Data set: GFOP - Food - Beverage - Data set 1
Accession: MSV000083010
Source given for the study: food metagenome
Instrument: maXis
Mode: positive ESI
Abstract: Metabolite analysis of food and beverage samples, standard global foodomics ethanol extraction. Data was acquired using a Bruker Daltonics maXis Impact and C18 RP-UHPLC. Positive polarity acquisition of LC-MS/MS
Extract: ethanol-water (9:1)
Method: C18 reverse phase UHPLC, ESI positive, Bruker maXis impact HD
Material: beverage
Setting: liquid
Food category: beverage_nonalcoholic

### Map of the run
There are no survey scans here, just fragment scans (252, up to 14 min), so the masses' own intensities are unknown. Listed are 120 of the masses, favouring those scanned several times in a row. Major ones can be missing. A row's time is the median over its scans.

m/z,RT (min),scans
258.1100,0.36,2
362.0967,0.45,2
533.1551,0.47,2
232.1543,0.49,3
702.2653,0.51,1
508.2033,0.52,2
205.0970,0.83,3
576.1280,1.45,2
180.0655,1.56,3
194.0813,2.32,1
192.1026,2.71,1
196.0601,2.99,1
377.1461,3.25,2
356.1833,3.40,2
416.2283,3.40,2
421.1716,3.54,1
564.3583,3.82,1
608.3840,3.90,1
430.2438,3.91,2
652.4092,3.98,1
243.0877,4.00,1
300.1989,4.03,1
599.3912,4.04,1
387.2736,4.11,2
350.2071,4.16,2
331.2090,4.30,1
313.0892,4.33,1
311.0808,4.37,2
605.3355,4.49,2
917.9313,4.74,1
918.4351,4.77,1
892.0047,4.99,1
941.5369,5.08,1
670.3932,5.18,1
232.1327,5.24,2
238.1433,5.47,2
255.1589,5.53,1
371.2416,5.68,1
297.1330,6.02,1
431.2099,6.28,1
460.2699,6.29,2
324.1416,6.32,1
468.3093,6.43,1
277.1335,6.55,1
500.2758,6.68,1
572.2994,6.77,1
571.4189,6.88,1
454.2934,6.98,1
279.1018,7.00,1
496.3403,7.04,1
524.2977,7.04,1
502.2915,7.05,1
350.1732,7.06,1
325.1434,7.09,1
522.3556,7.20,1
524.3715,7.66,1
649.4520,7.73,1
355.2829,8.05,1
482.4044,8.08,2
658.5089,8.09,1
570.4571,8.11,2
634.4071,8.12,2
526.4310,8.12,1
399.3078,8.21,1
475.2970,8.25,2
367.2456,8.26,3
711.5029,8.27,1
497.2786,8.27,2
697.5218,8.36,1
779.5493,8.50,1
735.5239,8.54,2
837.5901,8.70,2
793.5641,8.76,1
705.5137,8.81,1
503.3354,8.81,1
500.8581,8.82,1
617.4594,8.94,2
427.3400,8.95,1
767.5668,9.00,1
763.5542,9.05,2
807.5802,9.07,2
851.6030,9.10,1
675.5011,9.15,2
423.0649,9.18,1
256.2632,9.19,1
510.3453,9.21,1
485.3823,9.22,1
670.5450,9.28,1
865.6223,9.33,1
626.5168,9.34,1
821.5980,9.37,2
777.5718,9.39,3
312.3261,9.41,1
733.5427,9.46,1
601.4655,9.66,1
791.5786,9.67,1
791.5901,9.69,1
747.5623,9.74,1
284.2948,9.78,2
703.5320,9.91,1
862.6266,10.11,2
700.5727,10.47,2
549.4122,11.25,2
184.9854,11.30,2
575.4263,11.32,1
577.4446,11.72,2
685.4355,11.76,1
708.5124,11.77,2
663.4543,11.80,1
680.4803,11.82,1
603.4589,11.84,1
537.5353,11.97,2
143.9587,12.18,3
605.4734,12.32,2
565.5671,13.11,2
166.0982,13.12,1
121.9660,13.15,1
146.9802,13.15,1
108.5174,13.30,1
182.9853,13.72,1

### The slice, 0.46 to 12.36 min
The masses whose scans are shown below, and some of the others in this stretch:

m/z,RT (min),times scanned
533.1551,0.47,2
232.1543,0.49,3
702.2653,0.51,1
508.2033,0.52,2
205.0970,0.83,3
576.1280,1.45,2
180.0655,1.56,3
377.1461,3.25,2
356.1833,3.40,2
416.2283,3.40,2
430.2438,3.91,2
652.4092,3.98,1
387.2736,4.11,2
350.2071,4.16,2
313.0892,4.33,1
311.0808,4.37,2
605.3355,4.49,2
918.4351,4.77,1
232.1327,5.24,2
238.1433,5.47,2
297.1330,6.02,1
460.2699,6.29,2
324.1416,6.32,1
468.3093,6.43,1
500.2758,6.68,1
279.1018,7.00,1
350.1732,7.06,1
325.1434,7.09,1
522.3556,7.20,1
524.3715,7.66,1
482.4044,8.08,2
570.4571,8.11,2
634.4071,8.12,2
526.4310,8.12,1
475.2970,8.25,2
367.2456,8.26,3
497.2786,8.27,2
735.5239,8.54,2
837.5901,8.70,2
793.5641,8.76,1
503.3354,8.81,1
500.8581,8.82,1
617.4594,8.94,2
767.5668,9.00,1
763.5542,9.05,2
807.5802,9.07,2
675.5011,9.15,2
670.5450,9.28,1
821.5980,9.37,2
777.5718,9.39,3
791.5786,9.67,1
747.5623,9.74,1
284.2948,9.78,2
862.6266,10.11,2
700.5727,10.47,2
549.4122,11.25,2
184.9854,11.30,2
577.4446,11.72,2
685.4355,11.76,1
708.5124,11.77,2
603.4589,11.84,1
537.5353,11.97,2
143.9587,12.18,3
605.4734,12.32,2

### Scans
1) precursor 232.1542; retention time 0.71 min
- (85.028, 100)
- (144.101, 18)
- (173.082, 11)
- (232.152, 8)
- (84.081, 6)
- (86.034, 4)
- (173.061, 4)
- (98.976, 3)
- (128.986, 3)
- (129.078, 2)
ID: Fragments are those of a acylcarnitine. Mass fits CAR 4:0, C11H21NO4, as [M+H]+.
Peak formulas, by exact mass: 84.081 C5H10N+; 85.028 C4H5O2+; 144.101 C7H14NO2+; 232.152 C11H22NO4+ (precursor)

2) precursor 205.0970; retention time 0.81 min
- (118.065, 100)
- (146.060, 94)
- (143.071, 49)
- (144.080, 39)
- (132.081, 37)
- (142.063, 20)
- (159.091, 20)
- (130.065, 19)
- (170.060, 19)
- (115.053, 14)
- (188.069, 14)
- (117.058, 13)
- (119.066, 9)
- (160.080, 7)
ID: C11H12N2O2, seen as [M+H]+. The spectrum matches Tryptophan, NC(Cc1c[nH]c2ccccc12)C(=O)O (MSI level 2).
Peak formulas, by exact mass: 118.065 C8H8N+; 130.065 C9H8N+ indolylmethyl (quinolinium); 132.081 C9H10N+; 144.080 C10H10N+; 146.060 C9H8NO+; 159.091 C10H11N2+ tryptophan immonium; 170.060 C11H8NO+

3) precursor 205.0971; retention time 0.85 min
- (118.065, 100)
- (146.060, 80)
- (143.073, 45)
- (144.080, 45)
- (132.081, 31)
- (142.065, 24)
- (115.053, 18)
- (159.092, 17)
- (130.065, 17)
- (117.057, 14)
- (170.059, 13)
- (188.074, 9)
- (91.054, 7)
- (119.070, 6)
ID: [M+H]+, C11H12N2O2, NC(Cc1c[nH]c2ccccc12)C(=O)O, Tryptophan [level 2].
Peak formulas, by exact mass: 91.054 C7H7+; 117.057 C8H7N+•; 118.065 C8H8N+; 130.065 C9H8N+ indolylmethyl (quinolinium); 132.081 C9H10N+; 142.065 C10H8N+; 143.073 C10H9N+•; 144.080 C10H10N+; 146.060 C9H8NO+; 159.092 C10H11N2+ tryptophan immonium; 170.059 C11H8NO+

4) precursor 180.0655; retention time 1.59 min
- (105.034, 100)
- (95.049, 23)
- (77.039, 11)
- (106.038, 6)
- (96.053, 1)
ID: Ion formula C9H10NO3+; adduct and structure open. A better scan would help confirm this. Confidence 0.98.
Peak formulas, by exact mass: 77.039 C6H5+; 95.049 C6H7O+; 105.034 C7H5O+

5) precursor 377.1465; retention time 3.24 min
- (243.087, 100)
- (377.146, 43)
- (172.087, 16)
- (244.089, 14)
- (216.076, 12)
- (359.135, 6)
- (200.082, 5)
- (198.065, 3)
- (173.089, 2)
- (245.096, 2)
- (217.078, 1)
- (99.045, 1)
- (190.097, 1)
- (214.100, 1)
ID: Neutral formula C17H20N4O6 ([M+H]+); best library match Riboflavin, SMILES Cc1cc2nc3c(=O)[nH]c(=O)nc-3n(CC(O)C(O)C(O)CO)c2cc1C.
Peak formulas, by exact mass: 99.045 C5H7O2+; 172.087 C10H10N3+; 200.082 C11H10N3O+; 243.087 C12H11N4O2+; 359.135 C17H19N4O5+; 377.146 C17H21N4O6+ (precursor)

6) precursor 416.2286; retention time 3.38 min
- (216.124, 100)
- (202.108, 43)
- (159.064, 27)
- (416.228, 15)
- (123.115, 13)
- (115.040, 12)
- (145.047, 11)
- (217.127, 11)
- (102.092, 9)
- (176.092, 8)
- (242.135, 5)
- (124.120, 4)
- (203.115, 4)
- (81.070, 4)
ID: Likely formula C20H33NO8 ([M+H]+, ion C20H34NO8+). Confidence 0.98.
Structure candidates for C20H33NO8 [M+H]+, most likely first: COC(=O)CCC(=O)OCCN1C(C)(C)CC(OC(=O)CCC(=O)O)CC1(C)C (in silico) (17%); none of these (83%)
Peak formulas, by exact mass: 102.092 C5H12NO+; 159.064 C7H11O4+; 176.092 C7H14NO4+; 202.108 C9H16NO4+; 216.124 C10H18NO4+; 416.228 C20H34NO8+ (precursor)

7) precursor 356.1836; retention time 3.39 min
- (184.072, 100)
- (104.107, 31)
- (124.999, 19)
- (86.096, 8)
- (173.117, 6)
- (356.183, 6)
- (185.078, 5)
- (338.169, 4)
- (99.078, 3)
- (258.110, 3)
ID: Probably LPC 6:0, C14H30NO7P, as [M+H]+. Confidence 0.75.
Peak formulas, by exact mass: 86.096 C5H12N+; 104.107 C5H14NO+; 124.999 C2H6O4P+; 173.117 C9H17O3+; 184.072 C5H15NO4P+; 356.183 C14H31NO7P+ (precursor)

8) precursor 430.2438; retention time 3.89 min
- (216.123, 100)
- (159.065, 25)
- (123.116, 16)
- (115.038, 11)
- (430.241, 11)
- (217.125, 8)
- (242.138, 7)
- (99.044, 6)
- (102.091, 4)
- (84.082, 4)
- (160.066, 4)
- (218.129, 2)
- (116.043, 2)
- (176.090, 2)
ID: [M+H]+ of C21H35NO8, probably COC(=O)CCC(=O)OCCN1C(C)(C)CC(OC(=O)CCC(=O)OC)CC1(C)C. Confidence 0.78. Likely class: Carboxylic acids and derivatives.
Structure candidates for C21H35NO8 [M+H]+, most likely first: COC(=O)CCC(=O)OCCN1C(C)(C)CC(OC(=O)CCC(=O)OC)CC1(C)C (78%); none of these (22%)
Peak formulas, by exact mass: 99.044 C5H7O2+; 102.091 C5H12NO+; 115.038 C5H7O3+; 123.116 C9H15+; 159.065 C7H11O4+; 216.123 C10H18NO4+; 242.138 C12H20NO4+; 430.241 C21H36NO8+ (precursor)

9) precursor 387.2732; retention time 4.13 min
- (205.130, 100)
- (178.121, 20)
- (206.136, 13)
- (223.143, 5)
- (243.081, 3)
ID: Ion formula C20H36N4NaO2+; adduct and structure open. Confidence 0.98.
Peak formulas, by exact mass: 178.121 C9H17NNaO+; 205.130 C10H18N2NaO+; 223.143 C12H19N2O2+

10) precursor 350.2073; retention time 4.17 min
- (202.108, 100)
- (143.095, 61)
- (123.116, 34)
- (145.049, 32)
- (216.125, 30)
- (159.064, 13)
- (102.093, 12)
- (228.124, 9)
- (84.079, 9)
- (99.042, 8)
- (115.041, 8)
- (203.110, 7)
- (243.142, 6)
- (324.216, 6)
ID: Likely formula C18H27N3O4 ([M+H]+, ion C18H28N3O4+). Confidence 0.89. Likely class: Carboxylic acids and derivatives. A better scan would help confirm this.
Structure candidates for C18H27N3O4 [M+H]+, most likely first: CCOC(=O)C(Cc1ccccc1)NC(=O)C(NC(=O)CN)C(C)C (in silico) (16%); none of these (84%)
Peak formulas, by exact mass: 123.116 C9H15+; 145.049 C6H9O4+; 159.064 C7H11O4+; 202.108 C9H16NO4+; 216.125 C13H16N2O+•

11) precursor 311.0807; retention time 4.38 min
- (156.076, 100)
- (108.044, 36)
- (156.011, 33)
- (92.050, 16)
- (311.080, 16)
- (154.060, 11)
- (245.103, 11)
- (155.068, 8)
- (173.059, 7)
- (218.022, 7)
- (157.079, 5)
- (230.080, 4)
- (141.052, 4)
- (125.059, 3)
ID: C12H14N4O4S, seen as [M+H]+. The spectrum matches Sulfadimethoxine, COc1cc(NS(=O)(=O)c2ccc(N)cc2)nc(OC)n1 (MSI level 2). The spectrum does not separate it from Sulfadoxine (COc1ncnc(NS(=O)(=O)c2ccc(N)cc2)c1OC).
Peak formulas, by exact mass: 92.050 C6H6N+; 108.044 C6H6NO+; 154.060 C6H8N3O2+; 156.011 C6H6NO2S+; 156.076 C6H10N3O2+; 218.022 C6H8N3O4S+; 245.103 C12H13N4O2+; 311.080 C12H15N4O4S+ (precursor)

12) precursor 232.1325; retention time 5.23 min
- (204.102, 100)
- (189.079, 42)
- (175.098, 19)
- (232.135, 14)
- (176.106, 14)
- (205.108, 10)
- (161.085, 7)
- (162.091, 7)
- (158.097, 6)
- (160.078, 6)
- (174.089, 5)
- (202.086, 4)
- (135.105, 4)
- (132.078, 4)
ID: Likely formula C14H17NO2 ([M+H]+, ion C14H18NO2+). Confidence 0.71.
Structure candidates for C14H17NO2 [M+H]+, most likely first: 6-ethoxy-2,2,4-trimethylquinolin-8-one, CCOC1=CC(=O)C2=NC(C)(C)C=C(C)C2=C1 (14%); none of these (86%)
Peak formulas, by exact mass: 158.097 C11H12N+; 162.091 C10H12NO+; 175.098 C11H13NO+•; 176.106 C11H14NO+; 189.079 C11H11NO2+•; 202.086 C12H12NO2+; 204.102 C12H14NO2+; 232.135 C14H18NO2+ (precursor)

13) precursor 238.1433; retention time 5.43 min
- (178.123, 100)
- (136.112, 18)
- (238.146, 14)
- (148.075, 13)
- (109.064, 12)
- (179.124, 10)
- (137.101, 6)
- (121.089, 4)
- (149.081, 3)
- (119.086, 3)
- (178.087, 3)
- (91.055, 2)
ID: Likely formula C13H19NO3 ([M+H]+, ion C13H20NO3+). Confidence 0.85.
Peak formulas, by exact mass: 109.064 C7H9O+; 136.112 C9H14N+; 148.075 C9H10NO+; 178.123 C11H16NO+

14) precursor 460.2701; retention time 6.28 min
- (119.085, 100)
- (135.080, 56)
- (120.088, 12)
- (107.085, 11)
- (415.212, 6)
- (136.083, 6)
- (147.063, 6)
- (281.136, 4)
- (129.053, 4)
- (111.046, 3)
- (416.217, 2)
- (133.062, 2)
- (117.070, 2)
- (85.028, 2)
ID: Likely formula C26H34O6 ([M+NH4]+, ion C26H38NO6+). A better scan would help confirm this. Confidence 0.82.
Peak formulas, by exact mass: 107.085 C8H11+; 119.085 C9H11+; 135.080 C9H11O+; 415.212 C24H31O6+

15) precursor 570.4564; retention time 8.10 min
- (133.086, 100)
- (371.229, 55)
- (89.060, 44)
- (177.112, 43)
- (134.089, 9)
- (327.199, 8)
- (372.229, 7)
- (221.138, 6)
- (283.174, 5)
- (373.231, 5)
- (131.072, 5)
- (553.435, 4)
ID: Likely formula C29H60O9 ([M+NH4]+, ion C29H64NO9+). Confidence 0.94. Likely class: Organooxygen compounds.
Structure candidates for C29H60O9 [M+NH4]+, most likely first: CCCCCCCCCCCC(C)OCCOCCOCCOCCOCCOCCOCCOCCO (26%); CCCCCCCCCCCCCOCCOCCOCCOCCOCCOCCOCCOCCO (14%); CCCCCCCCCCC(CC)OCCOCCOCCOCCOCCOCCOCCOCCO (in silico) (4%); CCCCCCC(CCCCCC)OCCOCCOCCOCCOCCOCCOCCOCCO (in silico) (3%); none of these (53%)
Peak formulas, by exact mass: 89.060 C4H9O2+; 133.086 C6H13O3+; 177.112 C8H17O4+; 221.138 C10H21O5+

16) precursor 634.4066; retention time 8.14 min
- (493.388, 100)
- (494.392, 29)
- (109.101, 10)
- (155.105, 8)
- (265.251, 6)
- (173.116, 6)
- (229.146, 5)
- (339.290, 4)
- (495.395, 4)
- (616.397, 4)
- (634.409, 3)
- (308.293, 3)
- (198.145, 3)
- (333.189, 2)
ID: Ion formula C32H61NO9P+; adduct and structure open. Confidence 0.98. Likely class: Glycerophospholipids.
Peak formulas, by exact mass: 109.101 C8H13+; 173.116 C9H17O3+; 339.290 C21H39O3+; 493.388 C30H53O5+; 634.409 C32H61NO9P+ (precursor)

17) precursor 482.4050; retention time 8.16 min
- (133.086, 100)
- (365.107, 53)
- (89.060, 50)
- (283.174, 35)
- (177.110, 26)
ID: Likely formula C25H52O7 ([M+NH4]+, ion C25H56NO7+). Confidence 0.84. Likely class: Organooxygen compounds. A better scan would help confirm this.
Structure candidates for C25H52O7 [M+NH4]+, most likely first: CCCCCCCCCCCCCOCCOCCOCCOCCOCCOCCO (22%); CCCCCCCCCCCC(C)OCCOCCOCCOCCOCCOCCO (in silico) (6%); none of these (72%)
Peak formulas, by exact mass: 283.174 C12H27O7+

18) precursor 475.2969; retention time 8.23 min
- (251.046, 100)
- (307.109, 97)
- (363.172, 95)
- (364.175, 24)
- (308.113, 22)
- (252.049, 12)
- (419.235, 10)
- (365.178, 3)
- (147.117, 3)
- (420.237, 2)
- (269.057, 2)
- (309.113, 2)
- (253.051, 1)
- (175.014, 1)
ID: Likely formula C28H43O4P ([M+H]+, ion C28H44O4P+). Confidence 0.90.
Peak formulas, by exact mass: 251.046 C12H12O4P+; 307.109 C16H20O4P+; 363.172 C20H28O4P+; 419.235 C24H36O4P+

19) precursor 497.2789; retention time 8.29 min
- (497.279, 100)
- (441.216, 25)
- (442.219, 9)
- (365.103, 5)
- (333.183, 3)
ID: Comes out with scan 18, and together they fit one molecule, C28H43O4P, as [M+H]+ there and [M+Na]+ here. Without that clue: Best ion formula, uncertain: C32H37N2O3+. A better scan would help confirm this. Confidence 0.51.
Peak formulas, by exact mass: 441.216 C28H29N2O3+; 497.279 C32H37N2O3+ (precursor)

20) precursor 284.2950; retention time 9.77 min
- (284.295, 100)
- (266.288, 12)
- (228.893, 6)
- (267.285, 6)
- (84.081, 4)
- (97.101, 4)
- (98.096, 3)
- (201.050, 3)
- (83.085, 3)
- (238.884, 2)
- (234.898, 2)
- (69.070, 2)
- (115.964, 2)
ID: Likely formula C18H37NO ([M+H]+, ion C18H38NO+).

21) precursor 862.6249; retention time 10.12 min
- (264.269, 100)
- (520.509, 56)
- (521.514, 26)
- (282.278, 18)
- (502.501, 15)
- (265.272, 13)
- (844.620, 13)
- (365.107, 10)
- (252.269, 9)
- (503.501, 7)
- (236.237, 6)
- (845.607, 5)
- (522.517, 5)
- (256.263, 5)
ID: C46H87NO13, seen as [M+H]+: Hex2Cer 18:1;O2/16:0. Double-bond positions are not determined.
Peak formulas, by exact mass: 252.269 C17H34N+; 256.263 C16H34NO+; 264.269 C18H34N+; 282.278 C18H36NO+; 520.509 C34H66NO2+

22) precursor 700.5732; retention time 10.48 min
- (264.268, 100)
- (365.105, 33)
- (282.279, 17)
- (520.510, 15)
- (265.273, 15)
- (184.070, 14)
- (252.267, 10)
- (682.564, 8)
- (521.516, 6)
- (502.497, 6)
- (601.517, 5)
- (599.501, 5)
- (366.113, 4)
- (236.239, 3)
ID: [M+H]+ of HexCer 18:1;O2/16:0, C40H77NO8 (rule-based lipid annotation).
Peak formulas, by exact mass: 264.268 C18H34N+; 282.279 C18H36NO+; 502.497 C34H64NO+; 520.510 C34H66NO2+; 599.501 C39H67O4+; 601.517 C39H69O4+

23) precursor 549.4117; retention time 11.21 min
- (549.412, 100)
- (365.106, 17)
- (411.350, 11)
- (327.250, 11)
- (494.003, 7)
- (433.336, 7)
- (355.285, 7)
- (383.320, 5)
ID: Best ion formula, uncertain: C31H58NaO6+. A better scan would help confirm this.

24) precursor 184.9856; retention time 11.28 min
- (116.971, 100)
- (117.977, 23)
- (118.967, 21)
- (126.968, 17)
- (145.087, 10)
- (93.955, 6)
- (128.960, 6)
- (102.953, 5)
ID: Reads as inorganic or metal-containing ion. Confidence 0.80.

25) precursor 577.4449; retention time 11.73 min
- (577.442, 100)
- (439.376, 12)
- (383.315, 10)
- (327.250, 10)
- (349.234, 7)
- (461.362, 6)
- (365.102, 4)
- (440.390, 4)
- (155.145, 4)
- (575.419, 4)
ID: Best ion formula, uncertain: C33H62NaO6+.
Peak formulas, by exact mass: 327.250 C17H36NaO4+; 349.234 C19H34NaO4+; 383.315 C23H43O4+; 439.376 C25H52NaO4+; 577.442 C33H62NaO6+ (precursor)

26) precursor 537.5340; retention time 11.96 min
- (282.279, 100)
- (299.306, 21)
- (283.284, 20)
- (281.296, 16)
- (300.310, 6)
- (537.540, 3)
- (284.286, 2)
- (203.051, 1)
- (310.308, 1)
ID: [M+H]+ of C34H68N2O2; a weak lead is N-[2-(hexadecanoylamino)ethyl]hexadecanamide, CCCCCCCCCCCCCCCC(=O)NCCNC(=O)CCCCCCCCCCCCCCC or something close to it. Confidence 0.68.
Peak formulas, by exact mass: 281.296 C18H37N2+; 282.279 C18H36NO+; 299.306 C18H39N2O+; 537.540 C34H69N2O2+ (precursor)

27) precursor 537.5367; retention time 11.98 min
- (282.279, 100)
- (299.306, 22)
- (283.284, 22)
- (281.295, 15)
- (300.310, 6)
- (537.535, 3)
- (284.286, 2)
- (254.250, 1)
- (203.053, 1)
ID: [M+H]+ of C34H68N2O2; a weak lead is N-[2-(hexadecanoylamino)ethyl]hexadecanamide, CCCCCCCCCCCCCCCC(=O)NCCNC(=O)CCCCCCCCCCCCCCC or something close to it. Confidence 0.68.
Peak formulas, by exact mass: 281.295 C18H37N2+; 282.279 C18H36NO+; 299.306 C18H39N2O+; 537.535 C34H69N2O2+ (precursor)

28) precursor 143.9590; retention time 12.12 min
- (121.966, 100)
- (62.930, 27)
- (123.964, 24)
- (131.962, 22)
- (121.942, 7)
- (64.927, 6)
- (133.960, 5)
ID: Reads as inorganic or metal-containing ion. Confidence 0.80.

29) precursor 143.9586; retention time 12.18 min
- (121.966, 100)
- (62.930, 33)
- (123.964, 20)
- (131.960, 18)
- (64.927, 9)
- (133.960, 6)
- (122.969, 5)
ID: Reads as inorganic or metal-containing ion. Confidence 0.80.

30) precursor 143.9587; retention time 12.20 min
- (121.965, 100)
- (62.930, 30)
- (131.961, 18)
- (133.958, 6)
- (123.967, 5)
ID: Reads as inorganic or metal-containing ion. Confidence 0.80.

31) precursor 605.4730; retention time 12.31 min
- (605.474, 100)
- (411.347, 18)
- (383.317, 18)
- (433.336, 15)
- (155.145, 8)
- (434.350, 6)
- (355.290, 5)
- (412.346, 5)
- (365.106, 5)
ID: Ion formula C35H66NaO6+; adduct and structure open. A better scan would help confirm this.

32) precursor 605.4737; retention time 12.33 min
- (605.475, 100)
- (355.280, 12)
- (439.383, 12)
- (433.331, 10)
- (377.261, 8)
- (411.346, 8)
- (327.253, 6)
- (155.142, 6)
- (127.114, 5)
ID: Likely formula C35H66O6 ([M+Na]+, ion C35H66NaO6+).

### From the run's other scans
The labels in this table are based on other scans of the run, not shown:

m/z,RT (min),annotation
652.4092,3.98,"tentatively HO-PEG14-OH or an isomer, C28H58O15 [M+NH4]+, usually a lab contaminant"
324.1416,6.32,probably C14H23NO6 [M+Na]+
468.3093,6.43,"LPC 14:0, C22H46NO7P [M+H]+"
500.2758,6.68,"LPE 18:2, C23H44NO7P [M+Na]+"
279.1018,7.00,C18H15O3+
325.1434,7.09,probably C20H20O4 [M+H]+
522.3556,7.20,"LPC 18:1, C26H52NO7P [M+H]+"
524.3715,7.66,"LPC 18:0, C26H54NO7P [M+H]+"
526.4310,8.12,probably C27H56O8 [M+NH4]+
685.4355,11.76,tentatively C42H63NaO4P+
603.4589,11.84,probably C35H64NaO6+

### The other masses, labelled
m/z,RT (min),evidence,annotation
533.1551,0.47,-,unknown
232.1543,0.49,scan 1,"CAR 4:0, C11H21NO4 [M+H]+"
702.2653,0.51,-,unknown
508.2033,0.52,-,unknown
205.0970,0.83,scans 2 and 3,"putatively Tryptophan, C11H12N2O2 [M+H]+"
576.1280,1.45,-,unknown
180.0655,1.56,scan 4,probably C9H10NO3+
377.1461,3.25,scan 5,"putatively Riboflavin, C17H20N4O6 [M+H]+"
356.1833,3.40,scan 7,"likely LPC 6:0, C14H30NO7P [M+H]+"
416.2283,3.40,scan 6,probably C20H33NO8 [M+H]+
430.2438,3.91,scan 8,"likely COC(=O)CCC(=O)OCCN1C(C)(C)CC(OC(=O)CCC(=O)OC)CC1(C)C, C21H35NO8 [M+H]+, usually a lab contaminant"
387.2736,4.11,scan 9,C20H36N4NaO2+
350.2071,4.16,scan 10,probably C18H27N3O4 [M+H]+
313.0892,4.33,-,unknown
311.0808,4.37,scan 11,"putatively Sulfadimethoxine or an isomer, C12H14N4O4S [M+H]+, often an added standard"
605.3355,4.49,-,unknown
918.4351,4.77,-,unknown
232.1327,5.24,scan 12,probably C14H17NO2 [M+H]+
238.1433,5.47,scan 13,probably C13H19NO3 [M+H]+
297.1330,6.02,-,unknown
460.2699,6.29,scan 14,probably C26H34O6 [M+NH4]+
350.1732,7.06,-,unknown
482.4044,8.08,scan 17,probably C25H52O7 [M+NH4]+
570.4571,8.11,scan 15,probably C29H60O9 [M+NH4]+
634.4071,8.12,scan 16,C32H61NO9P+
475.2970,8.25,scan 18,probably C28H43O4P [M+H]+
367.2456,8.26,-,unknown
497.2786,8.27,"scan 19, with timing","tentatively C32H37N2O3+, though it may just be [M+Na]+ of the molecule that gives 475.2970 (C28H43O4P)"
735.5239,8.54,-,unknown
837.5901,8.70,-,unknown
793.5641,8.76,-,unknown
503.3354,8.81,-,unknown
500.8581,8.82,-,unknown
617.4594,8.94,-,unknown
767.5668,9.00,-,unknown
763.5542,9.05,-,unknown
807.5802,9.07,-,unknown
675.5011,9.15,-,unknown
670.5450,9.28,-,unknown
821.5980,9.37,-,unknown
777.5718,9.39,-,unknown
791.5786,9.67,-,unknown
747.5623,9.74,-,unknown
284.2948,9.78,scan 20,probably C18H37NO [M+H]+
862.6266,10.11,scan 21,"putatively Hex2Cer 18:1;O2/16:0, C46H87NO13 [M+H]+"
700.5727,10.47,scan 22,"HexCer 18:1;O2/16:0, C40H77NO8 [M+H]+"
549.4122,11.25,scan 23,tentatively C31H58NaO6+
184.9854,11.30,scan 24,probably an inorganic or metal-containing ion
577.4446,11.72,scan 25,tentatively C33H62NaO6+
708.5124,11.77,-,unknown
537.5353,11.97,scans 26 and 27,"tentatively N-[2-(hexadecanoylamino)ethyl]hexadecanamide or an isomer, C34H68N2O2 [M+H]+, usually a lab contaminant"
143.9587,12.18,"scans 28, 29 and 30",probably an inorganic or metal-containing ion
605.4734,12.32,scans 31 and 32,probably C35H66O6 [M+Na]+